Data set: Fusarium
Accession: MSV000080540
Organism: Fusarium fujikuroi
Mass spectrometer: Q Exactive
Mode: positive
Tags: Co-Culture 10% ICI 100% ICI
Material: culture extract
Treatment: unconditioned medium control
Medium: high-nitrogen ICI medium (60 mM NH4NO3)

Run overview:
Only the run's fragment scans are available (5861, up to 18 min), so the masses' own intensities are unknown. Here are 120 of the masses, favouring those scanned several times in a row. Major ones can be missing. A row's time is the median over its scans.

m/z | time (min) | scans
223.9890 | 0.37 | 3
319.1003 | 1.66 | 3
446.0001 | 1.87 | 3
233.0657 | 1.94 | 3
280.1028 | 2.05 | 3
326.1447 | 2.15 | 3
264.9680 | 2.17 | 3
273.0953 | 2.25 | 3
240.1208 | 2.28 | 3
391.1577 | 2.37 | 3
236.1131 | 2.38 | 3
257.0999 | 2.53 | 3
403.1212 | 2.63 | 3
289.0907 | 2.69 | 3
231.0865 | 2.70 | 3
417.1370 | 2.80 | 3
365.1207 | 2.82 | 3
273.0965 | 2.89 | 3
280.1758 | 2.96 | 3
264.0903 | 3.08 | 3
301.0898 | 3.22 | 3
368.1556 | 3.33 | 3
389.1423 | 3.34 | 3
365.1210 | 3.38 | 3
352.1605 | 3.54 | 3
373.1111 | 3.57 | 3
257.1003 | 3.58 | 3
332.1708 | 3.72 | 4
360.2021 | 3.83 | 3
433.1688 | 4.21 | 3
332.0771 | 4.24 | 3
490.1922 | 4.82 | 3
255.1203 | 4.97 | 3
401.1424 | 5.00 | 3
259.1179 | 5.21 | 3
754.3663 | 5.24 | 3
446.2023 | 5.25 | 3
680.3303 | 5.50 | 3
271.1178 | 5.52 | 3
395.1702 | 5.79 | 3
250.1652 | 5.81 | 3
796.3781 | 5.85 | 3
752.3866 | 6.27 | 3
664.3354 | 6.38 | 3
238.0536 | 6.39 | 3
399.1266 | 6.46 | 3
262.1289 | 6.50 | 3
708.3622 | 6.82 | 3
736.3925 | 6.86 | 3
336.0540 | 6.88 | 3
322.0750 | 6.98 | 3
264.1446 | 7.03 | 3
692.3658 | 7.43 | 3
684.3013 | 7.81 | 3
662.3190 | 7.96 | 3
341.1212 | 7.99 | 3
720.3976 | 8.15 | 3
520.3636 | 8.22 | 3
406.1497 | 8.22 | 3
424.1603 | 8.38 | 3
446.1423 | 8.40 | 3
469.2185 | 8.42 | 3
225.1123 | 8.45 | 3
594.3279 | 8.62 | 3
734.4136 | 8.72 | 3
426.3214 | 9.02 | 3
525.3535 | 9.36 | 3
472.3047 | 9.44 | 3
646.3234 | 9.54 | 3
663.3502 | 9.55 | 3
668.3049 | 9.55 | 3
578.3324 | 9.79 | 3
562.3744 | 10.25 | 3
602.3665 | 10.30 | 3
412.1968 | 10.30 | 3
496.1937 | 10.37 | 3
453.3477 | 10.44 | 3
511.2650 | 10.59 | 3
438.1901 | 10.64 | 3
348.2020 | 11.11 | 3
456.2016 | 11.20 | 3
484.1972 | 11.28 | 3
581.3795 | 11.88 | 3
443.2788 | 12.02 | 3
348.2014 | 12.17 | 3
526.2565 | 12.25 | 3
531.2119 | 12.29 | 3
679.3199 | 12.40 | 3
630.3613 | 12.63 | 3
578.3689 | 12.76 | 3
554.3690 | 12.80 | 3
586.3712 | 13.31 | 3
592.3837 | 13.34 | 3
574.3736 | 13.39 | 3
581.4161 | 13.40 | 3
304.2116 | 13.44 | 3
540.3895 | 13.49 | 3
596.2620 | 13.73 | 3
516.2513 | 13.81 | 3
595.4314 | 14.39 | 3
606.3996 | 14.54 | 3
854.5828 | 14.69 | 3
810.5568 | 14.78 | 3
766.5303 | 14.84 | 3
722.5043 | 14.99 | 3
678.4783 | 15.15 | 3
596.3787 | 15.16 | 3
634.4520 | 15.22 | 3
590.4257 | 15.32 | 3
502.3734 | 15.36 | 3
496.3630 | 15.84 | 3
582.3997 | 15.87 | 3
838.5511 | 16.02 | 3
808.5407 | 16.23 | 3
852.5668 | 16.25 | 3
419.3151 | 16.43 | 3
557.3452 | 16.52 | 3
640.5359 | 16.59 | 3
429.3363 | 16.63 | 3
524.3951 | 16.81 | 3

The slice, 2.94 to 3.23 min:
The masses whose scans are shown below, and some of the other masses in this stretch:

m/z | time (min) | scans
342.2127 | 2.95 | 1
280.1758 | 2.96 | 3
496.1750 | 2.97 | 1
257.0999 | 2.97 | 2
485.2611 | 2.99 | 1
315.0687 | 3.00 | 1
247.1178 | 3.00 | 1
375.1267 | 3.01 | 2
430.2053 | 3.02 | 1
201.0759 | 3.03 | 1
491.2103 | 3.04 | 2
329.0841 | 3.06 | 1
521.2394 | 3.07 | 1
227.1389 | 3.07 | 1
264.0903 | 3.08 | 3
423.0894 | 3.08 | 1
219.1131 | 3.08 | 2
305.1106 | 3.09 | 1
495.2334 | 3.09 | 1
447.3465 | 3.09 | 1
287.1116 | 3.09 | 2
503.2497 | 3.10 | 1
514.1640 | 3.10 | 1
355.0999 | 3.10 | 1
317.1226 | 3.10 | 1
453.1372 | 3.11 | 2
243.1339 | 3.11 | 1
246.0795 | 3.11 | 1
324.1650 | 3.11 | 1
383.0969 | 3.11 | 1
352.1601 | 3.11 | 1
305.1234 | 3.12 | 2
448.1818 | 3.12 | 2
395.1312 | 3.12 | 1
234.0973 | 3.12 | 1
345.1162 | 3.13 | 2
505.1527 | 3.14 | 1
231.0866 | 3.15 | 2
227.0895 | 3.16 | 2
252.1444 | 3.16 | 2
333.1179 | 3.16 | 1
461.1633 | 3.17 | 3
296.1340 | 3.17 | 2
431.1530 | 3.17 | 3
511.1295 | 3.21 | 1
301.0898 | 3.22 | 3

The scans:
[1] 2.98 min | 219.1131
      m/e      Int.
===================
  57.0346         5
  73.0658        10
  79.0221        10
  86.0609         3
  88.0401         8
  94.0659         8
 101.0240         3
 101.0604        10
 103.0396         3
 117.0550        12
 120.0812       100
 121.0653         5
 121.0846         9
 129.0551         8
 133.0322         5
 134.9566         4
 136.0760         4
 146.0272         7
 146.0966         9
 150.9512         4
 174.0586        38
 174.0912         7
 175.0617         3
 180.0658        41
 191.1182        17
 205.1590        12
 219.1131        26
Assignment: Ion C12H15N2O2+, likely [M+H]+ of C12H14N2O2; structure open. Confidence 0.84.
Fragment ions:
219.1131 = C12H15N2O2+ (precursor)
191.1182 = C11H15N2O+ (CO lost)
174.0912 = C11H12NO+ (CH3NO lost)
146.0966 = C10H12N+ (C2H3NO2 lost)
121.0653 = C8H9O+ (C4H6N2O lost)
120.0812 = C8H10N+ (C4H5NO2 lost)
101.0604 = C5H9O2+ (C7H6N2 lost)
94.0659 = C6H8N+ (C6H7NO2 lost)
88.0401 = C3H6NO2+ (C9H9N lost)
73.0658 = C4H9O+ (C8H6N2O lost)
57.0346 = C3H5O+ (C9H10N2O lost)

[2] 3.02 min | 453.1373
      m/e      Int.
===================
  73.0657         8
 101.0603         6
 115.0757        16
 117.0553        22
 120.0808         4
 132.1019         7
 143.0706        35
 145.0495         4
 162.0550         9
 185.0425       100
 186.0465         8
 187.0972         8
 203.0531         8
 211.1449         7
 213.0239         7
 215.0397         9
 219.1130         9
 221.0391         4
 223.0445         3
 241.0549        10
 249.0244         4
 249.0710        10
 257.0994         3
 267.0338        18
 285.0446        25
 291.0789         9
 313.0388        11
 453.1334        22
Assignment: Tentative composition C19H26NaO11+. A better scan would help confirm this. Confidence 0.69.
Fragment ions:
453.1334 = C19H26NaO11+ (precursor)
267.0338 = C6H12NaO10+ (C13H14O lost)
241.0549 = C7H13O9+
215.0397 = C5H11O9+
213.0239 = C5H9O9+
203.0531 = C6H12NaO6+
187.0972 = C9H15O4+
185.0425 = C6H10NaO5+
117.0553 = C5H9O3+
115.0757 = C6H11O2+
101.0603 = C5H9O2+
73.0657 = C4H9O+

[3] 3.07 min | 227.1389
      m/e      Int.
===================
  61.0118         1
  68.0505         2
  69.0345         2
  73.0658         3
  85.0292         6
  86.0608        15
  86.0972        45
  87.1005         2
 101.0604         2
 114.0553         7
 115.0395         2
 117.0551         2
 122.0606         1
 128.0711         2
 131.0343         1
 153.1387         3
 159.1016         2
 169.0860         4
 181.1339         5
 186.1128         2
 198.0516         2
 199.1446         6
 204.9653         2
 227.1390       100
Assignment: Ion formula C11H19N2O3+; adduct and structure open. Confidence 1.00. Class: Carboxylic acids and derivatives.
Fragment ions:
227.1390 = C11H19N2O3+ (precursor)
199.1446 = C10H19N2O2+ (CO lost)
181.1339 = C10H17N2O+ (CH2O2 lost)
169.0860 = C9H13O3+ (C2H6N2 lost)
159.1016 = C8H15O3+ (C3H4N2 lost)
153.1387 = C9H17N2+ (C2H2O3 lost)
128.0711 = C6H10NO2+ (C5H9NO lost)
117.0551 = C5H9O3+ (C6H10N2 lost)
114.0553 = C5H8NO2+ (C6H11NO lost)
101.0604 = C5H9O2+ (C6H10N2O lost)
86.0972 = C5H12N+ (C6H7NO3 lost)
86.0608 = C4H8NO+ (C7H11NO2 lost)
85.0292 = C4H5O2+ (C7H14N2O lost)
73.0658 = C4H9O+ (C7H10N2O2 lost)
68.0505 = C4H6N+ (C7H13NO3 lost)

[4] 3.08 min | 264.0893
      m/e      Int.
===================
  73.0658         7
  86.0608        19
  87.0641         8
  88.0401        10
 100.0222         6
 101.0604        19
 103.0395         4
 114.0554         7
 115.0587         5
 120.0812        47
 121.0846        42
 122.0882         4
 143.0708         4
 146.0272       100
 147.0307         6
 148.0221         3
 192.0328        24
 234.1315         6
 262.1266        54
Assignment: By mass alone: 120.0812 C8H10N+, 114.0554 C5H8NO2+, 101.0604 C5H9O2+, 88.0401 C3H6NO2+, 86.0608 C4H8NO+. No confident formula. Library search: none.

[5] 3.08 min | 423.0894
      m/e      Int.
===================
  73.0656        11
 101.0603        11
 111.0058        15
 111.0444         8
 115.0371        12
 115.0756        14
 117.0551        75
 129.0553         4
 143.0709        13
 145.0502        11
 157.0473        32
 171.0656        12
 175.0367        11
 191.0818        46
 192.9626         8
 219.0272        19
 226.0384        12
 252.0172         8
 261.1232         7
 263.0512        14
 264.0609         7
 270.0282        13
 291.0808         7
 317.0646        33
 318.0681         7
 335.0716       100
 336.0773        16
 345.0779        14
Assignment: Tentative composition C17H20NaO11+. Confidence 0.56.
Fragment ions:
317.0646 = C14H14NaO7+ (C3H6O4 lost)
219.0272 = C9H8NaO5+
175.0367 = C8H8NaO3+
171.0656 = C8H11O4+
157.0473 = C5H10NaO4+
145.0502 = C6H9O4+
129.0553 = C6H9O3+
117.0551 = C5H9O3+
115.0756 = C6H11O2+
115.0371 = C3H8NaO3+
111.0444 = C6H7O2+
111.0058 = C3H4NaO3+
101.0603 = C5H9O2+
73.0656 = C4H9O+

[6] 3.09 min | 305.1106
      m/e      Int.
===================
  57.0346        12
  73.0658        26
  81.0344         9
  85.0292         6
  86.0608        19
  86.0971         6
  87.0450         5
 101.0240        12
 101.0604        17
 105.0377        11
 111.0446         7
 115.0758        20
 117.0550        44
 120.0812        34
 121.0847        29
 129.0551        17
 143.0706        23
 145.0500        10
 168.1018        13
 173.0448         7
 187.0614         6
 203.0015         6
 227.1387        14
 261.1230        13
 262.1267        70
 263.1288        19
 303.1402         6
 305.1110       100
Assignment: By mass alone: 129.0551 C6H9O3+, 120.0812 C8H10N+, 117.0550 C5H9O3+, 115.0758 C6H11O2+, 111.0446 C6H7O2+, 101.0604 C5H9O2+, 101.0240 C4H5O3+, 87.0450 C4H7O2+, 86.0971 C5H12N+, 86.0608 C4H8NO+, 85.0292 C4H5O2+, 81.0344 C5H5O+, 73.0658 C4H9O+. No confident formula. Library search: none.

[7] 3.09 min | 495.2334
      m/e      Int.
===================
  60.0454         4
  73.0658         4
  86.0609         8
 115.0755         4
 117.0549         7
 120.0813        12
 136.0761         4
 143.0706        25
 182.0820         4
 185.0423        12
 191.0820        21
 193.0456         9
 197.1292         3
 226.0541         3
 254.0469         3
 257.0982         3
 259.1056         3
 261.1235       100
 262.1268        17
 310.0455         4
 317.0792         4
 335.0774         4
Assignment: By mass alone: 120.0813 C8H10N+, 117.0549 C5H9O3+, 86.0609 C4H8NO+. No confident formula. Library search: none.

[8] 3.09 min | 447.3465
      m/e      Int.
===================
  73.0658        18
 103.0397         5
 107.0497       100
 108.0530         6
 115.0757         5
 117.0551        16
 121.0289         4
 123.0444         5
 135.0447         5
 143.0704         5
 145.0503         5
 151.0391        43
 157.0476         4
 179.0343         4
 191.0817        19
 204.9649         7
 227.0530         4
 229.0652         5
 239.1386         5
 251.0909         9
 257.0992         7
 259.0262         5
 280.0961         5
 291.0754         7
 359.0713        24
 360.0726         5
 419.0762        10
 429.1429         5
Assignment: By mass alone: 117.0551 C5H9O3+, 107.0497 C7H7O+, 103.0397 C4H7O3+. Formula candidates: C28H47O4+, score 0.43. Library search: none.

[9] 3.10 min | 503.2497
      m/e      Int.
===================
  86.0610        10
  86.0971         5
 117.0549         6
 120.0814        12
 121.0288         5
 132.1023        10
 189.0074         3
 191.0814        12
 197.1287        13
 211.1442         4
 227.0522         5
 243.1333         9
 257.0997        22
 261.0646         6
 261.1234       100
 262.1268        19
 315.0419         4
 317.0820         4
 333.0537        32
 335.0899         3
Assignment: By mass alone: 132.1023 C6H14NO2+, 120.0814 C8H10N+, 117.0549 C5H9O3+, 86.0971 C5H12N+, 86.0610 C4H8NO+. No confident formula. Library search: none.

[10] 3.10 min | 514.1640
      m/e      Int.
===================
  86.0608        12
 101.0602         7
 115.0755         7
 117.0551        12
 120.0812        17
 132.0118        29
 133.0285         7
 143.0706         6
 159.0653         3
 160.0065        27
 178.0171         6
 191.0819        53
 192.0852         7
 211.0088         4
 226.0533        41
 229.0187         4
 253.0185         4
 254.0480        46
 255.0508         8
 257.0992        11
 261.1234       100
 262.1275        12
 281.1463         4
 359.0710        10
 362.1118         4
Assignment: By mass alone: 120.0812 C8H10N+, 117.0551 C5H9O3+, 101.0602 C5H9O2+, 86.0608 C4H8NO+. Formula candidates: C25H28N3O7S+, score 0.20. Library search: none.

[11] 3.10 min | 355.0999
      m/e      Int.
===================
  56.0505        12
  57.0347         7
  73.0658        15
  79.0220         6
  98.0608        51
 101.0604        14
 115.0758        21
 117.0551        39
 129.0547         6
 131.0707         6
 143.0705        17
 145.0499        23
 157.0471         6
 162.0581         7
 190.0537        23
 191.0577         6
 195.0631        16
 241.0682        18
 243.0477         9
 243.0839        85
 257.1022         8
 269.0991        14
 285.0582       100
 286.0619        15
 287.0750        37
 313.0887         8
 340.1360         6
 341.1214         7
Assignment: By mass alone: 131.0707 C6H11O3+, 117.0551 C5H9O3+, 115.0758 C6H11O2+, 101.0604 C5H9O2+, 98.0608 C5H8NO+. No confident formula. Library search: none.

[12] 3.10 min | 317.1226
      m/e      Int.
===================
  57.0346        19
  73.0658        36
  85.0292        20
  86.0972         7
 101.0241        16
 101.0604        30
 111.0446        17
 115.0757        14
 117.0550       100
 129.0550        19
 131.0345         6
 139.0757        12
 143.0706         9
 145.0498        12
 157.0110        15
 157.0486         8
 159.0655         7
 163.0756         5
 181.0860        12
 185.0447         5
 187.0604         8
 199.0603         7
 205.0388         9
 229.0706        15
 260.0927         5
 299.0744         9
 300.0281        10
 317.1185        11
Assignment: By mass alone: 129.0550 C6H9O3+, 117.0550 C5H9O3+, 115.0757 C6H11O2+, 111.0446 C6H7O2+, 101.0604 C5H9O2+, 101.0241 C4H5O3+, 86.0972 C5H12N+, 85.0292 C4H5O2+. No confident formula. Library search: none.

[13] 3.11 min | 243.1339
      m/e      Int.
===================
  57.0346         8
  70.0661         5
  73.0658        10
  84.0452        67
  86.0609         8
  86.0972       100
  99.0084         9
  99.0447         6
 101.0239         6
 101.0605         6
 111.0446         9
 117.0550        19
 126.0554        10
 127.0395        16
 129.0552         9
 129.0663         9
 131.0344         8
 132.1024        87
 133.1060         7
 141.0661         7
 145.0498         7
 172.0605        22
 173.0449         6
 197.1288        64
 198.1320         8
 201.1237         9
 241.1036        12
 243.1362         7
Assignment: Ion C11H19N2O4+, likely [M+H]+ of C11H18N2O4; structure open. Confidence 0.92. Class: Carboxylic acids and derivatives.
Candidates for C11H18N2O4 [M+H]+, with the chance of each:
Pyroglutamylleucine, CC(C)CC(NC(=O)C1CCC(=O)N1)C(=O)O, p=6%
PyroglutamylIsoleucine, CCC(C)C(NC(=O)C1CCC(=O)N1)C(=O)O, p=5%
CC(C)CC1NC(=O)C(CCC(=O)O)NC1=O, p=3%
none of these, p=86%
Fragment ions:
243.1362 = C11H19N2O4+ (precursor)
201.1237 = C9H17N2O3+ (C2H2O lost)
197.1288 = C10H17N2O2+ (CH2O2 lost)
172.0605 = C7H10NO4+ (C4H9N lost)
145.0498 = C6H9O4+ (C5H10N2 lost)
141.0661 = C6H9N2O2+ (C5H10O2 lost)
132.1024 = C6H14NO2+ (C5H5NO2 lost)
131.0344 = C5H7O4+ (C6H12N2 lost)
129.0663 = C5H9N2O2+ (C6H10O2 lost)
129.0552 = C6H9O3+ (C5H10N2O lost)
127.0395 = C6H7O3+ (C5H12N2O lost)
126.0554 = C6H8NO2+ (C5H11NO2 lost)
117.0550 = C5H9O3+ (C6H10N2O lost)
111.0446 = C6H7O2+ (C5H12N2O2 lost)
101.0605 = C5H9O2+ (C6H10N2O2 lost)
101.0239 = C4H5O3+ (C7H14N2O lost)
99.0447 = C5H7O2+ (C6H12N2O2 lost)
99.0084 = C4H3O3+ (C7H16N2O lost)
86.0972 = C5H12N+ (C6H7NO4 lost)
86.0609 = C4H8NO+ (C7H11NO3 lost)
84.0452 = C4H6NO+ (C7H13NO3 lost)
73.0658 = C4H9O+ (C7H10N2O3 lost)
70.0661 = C4H8N+ (C7H11NO4 lost)
57.0346 = C3H5O+ (C8H14N2O3 lost)

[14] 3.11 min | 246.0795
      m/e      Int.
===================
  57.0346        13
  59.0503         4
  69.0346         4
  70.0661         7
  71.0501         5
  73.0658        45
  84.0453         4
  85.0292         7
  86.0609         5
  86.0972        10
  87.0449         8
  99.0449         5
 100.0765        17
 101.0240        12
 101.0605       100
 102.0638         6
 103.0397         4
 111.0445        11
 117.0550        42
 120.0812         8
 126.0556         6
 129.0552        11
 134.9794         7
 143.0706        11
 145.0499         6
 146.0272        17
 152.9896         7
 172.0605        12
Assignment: Formula candidates: C10H16NO4S+, score 0.55. The first would be C10H15NO4S as [M+H]+. If C10H16NO4S+: assigned ions: 172.0605 C7H10NO4+, 146.0272 C5H8NO2S+, 145.0499 C6H9O4+, 129.0552 C6H9O3+, 126.0556 C6H8NO2+, 120.0812 C8H10N+, 117.0550 C5H9O3+, 111.0445 C6H7O2+, 103.0397 C4H7O3+, 101.0605 C5H9O2+, 101.0240 C4H5O3+, 100.0765 C5H10NO+, 99.0449 C5H7O2+, 87.0449 C4H7O2+, 86.0972 C5H12N+, 86.0609 C4H8NO+, 85.0292 C4H5O2+, 84.0453 C4H6NO+, 73.0658 C4H9O+, 71.0501 C4H7O+, 70.0661 C4H8N+, 69.0346 C4H5O+, 57.0346 C3H5O+. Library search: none.

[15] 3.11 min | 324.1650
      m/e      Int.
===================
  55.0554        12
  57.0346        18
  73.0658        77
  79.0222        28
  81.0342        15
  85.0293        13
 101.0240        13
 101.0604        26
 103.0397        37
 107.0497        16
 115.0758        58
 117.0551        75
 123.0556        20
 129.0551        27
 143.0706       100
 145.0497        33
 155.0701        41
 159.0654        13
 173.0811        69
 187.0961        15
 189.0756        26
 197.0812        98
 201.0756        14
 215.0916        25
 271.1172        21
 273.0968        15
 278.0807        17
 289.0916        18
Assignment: Formula candidates: C13H26NO8+, score 0.82. If C13H26NO8+: fragments: 271.1172 C13H19O6+, 215.0916 C10H15O5+, 197.0812 C10H13O4+, 189.0756 C8H13O5+, 187.0961 C9H15O4+, 173.0811 C8H13O4+, 159.0654 C7H11O4+, 155.0701 C8H11O3+, 145.0497 C6H9O4+, 129.0551 C6H9O3+, 117.0551 C5H9O3+, 115.0758 C6H11O2+, 107.0497 C7H7O+, 103.0397 C4H7O3+, 101.0604 C5H9O2+, 101.0240 C4H5O3+, 85.0293 C4H5O2+, 81.0342 C5H5O+, 73.0658 C4H9O+. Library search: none.

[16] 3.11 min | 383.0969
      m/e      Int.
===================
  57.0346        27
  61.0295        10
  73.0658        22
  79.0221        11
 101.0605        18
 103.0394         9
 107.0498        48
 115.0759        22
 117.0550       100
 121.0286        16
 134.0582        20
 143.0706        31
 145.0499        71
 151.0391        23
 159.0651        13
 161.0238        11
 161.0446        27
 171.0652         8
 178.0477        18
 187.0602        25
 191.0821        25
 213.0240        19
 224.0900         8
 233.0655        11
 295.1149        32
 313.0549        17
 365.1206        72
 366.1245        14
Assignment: Tentative composition C17H19O10+. Confidence 0.59.
Fragment ions:
313.0549 = C13H13O9+ (C4H6O lost)
233.0655 = C9H13O7+ (C8H6O3 lost)
213.0240 = C5H9O9+ (C12H10O lost)
187.0602 = C8H11O5+ (C9H8O5 lost)
171.0652 = C8H11O4+
161.0446 = C6H9O5+
161.0238 = C9H5O3+
159.0651 = C7H11O4+
151.0391 = C8H7O3+
145.0499 = C6H9O4+
121.0286 = C7H5O2+
117.0550 = C5H9O3+
115.0759 = C6H11O2+
107.0498 = C7H7O+
103.0394 = C4H7O3+
101.0605 = C5H9O2+
73.0658 = C4H9O+
61.0295 = C2H5O2+
57.0346 = C3H5O+

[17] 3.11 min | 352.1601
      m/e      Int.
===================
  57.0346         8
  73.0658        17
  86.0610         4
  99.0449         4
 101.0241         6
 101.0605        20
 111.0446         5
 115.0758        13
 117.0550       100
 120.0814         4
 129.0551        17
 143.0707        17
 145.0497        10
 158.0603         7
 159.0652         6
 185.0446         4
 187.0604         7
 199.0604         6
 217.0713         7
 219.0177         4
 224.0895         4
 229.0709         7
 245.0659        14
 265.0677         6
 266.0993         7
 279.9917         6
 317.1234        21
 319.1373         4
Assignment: Neutral losses: H2O + NH3 to 317.1234. Formula candidates: C14H26NO9+, score 0.67. If C14H26NO9+: fragment formulas: 317.1234 C14H21O8+, 217.0713 C9H13O6+, 187.0604 C8H11O5+, 185.0446 C8H9O5+, 159.0652 C7H11O4+, 158.0603 C10H8NO+, 145.0497 C6H9O4+, 129.0551 C6H9O3+, 117.0550 C5H9O3+, 115.0758 C6H11O2+, 111.0446 C6H7O2+, 101.0605 C5H9O2+, 101.0241 C4H5O3+, 99.0449 C5H7O2+, 73.0658 C4H9O+, 57.0346 C3H5O+. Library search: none.

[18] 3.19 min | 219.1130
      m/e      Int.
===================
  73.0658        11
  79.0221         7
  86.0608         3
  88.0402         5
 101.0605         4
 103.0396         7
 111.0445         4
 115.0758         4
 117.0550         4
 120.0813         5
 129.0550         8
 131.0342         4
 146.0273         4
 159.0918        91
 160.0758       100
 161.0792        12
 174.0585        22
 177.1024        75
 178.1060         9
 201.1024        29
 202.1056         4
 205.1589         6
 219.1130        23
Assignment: Ion formula C12H15N2O2+; adduct and structure open. Confidence 1.00.
Fragment ions:
219.1130 = C12H15N2O2+ (precursor)
201.1024 = C12H13N2O+ (H2O lost)
177.1024 = C10H13N2O+ (C2H2O lost)
160.0758 = C10H10NO+ (C2H5NO lost)
159.0918 = C10H11N2+ (C2H4O2 lost)
120.0813 = C8H10N+ (C4H5NO2 lost)
115.0758 = C6H11O2+ (C6H4N2 lost)
111.0445 = C6H7O2+ (C6H8N2 lost)
88.0402 = C3H6NO2+ (C9H9N lost)
73.0658 = C4H9O+ (C8H6N2O lost)

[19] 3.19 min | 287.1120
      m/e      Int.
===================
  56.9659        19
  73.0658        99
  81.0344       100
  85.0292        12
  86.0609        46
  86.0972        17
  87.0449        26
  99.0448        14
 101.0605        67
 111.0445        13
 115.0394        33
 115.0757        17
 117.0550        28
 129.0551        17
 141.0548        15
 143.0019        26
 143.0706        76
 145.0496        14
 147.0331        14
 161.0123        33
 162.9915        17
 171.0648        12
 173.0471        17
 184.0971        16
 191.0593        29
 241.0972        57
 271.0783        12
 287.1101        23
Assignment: Neutral losses: C6H10O4 to 141.0548. By mass alone: 129.0551 C6H9O3+, 117.0550 C5H9O3+, 115.0757 C6H11O2+, 115.0394 C5H7O3+, 111.0445 C6H7O2+, 101.0605 C5H9O2+, 99.0448 C5H7O2+, 87.0449 C4H7O2+, 86.0972 C5H12N+, 86.0609 C4H8NO+, 85.0292 C4H5O2+, 81.0344 C5H5O+. No confident formula. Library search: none.

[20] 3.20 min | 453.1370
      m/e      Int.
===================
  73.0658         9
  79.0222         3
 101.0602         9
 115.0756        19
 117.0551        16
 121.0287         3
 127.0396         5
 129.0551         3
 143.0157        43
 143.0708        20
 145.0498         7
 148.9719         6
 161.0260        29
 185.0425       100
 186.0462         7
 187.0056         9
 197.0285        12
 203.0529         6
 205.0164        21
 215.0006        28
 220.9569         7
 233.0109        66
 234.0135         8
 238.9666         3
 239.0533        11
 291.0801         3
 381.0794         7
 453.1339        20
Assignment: Tentative composition C19H26NaO11+. A better scan would help confirm this.

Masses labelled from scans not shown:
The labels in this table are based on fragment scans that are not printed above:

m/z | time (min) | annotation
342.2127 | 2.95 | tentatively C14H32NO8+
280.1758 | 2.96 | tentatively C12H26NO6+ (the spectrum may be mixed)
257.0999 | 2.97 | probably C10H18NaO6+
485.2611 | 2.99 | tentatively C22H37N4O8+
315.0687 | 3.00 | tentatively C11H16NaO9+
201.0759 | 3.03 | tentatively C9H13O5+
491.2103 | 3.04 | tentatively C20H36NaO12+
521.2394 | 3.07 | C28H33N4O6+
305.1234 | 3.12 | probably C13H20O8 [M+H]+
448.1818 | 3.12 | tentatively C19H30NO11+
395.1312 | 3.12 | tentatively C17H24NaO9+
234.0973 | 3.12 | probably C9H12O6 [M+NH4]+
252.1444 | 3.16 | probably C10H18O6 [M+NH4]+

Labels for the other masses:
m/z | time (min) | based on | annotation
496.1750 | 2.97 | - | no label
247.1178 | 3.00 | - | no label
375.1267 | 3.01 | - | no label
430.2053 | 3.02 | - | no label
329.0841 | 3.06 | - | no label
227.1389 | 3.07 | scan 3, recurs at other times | C11H19N2O3+ (perhaps background, or a peak's tail)
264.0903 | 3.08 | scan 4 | no label
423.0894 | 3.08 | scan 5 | tentatively C17H20NaO11+
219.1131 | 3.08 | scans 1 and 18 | probably C12H14N2O2 [M+H]+
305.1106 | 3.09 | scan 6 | no label
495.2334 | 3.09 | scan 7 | no label
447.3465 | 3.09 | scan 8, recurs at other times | no label (perhaps background, or a peak's tail)
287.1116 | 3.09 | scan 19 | no label
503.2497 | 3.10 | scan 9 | no label
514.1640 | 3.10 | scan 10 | no label
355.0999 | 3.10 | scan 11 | no label
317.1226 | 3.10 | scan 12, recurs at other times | no label (perhaps background, or a peak's tail)
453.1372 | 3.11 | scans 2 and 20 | tentatively C19H26NaO11+
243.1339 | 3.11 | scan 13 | probably C11H18N2O4 [M+H]+
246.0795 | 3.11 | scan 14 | no label
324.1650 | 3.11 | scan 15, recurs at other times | no label (perhaps background, or a peak's tail)
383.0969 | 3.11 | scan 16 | tentatively C17H19O10+
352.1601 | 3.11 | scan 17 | no label
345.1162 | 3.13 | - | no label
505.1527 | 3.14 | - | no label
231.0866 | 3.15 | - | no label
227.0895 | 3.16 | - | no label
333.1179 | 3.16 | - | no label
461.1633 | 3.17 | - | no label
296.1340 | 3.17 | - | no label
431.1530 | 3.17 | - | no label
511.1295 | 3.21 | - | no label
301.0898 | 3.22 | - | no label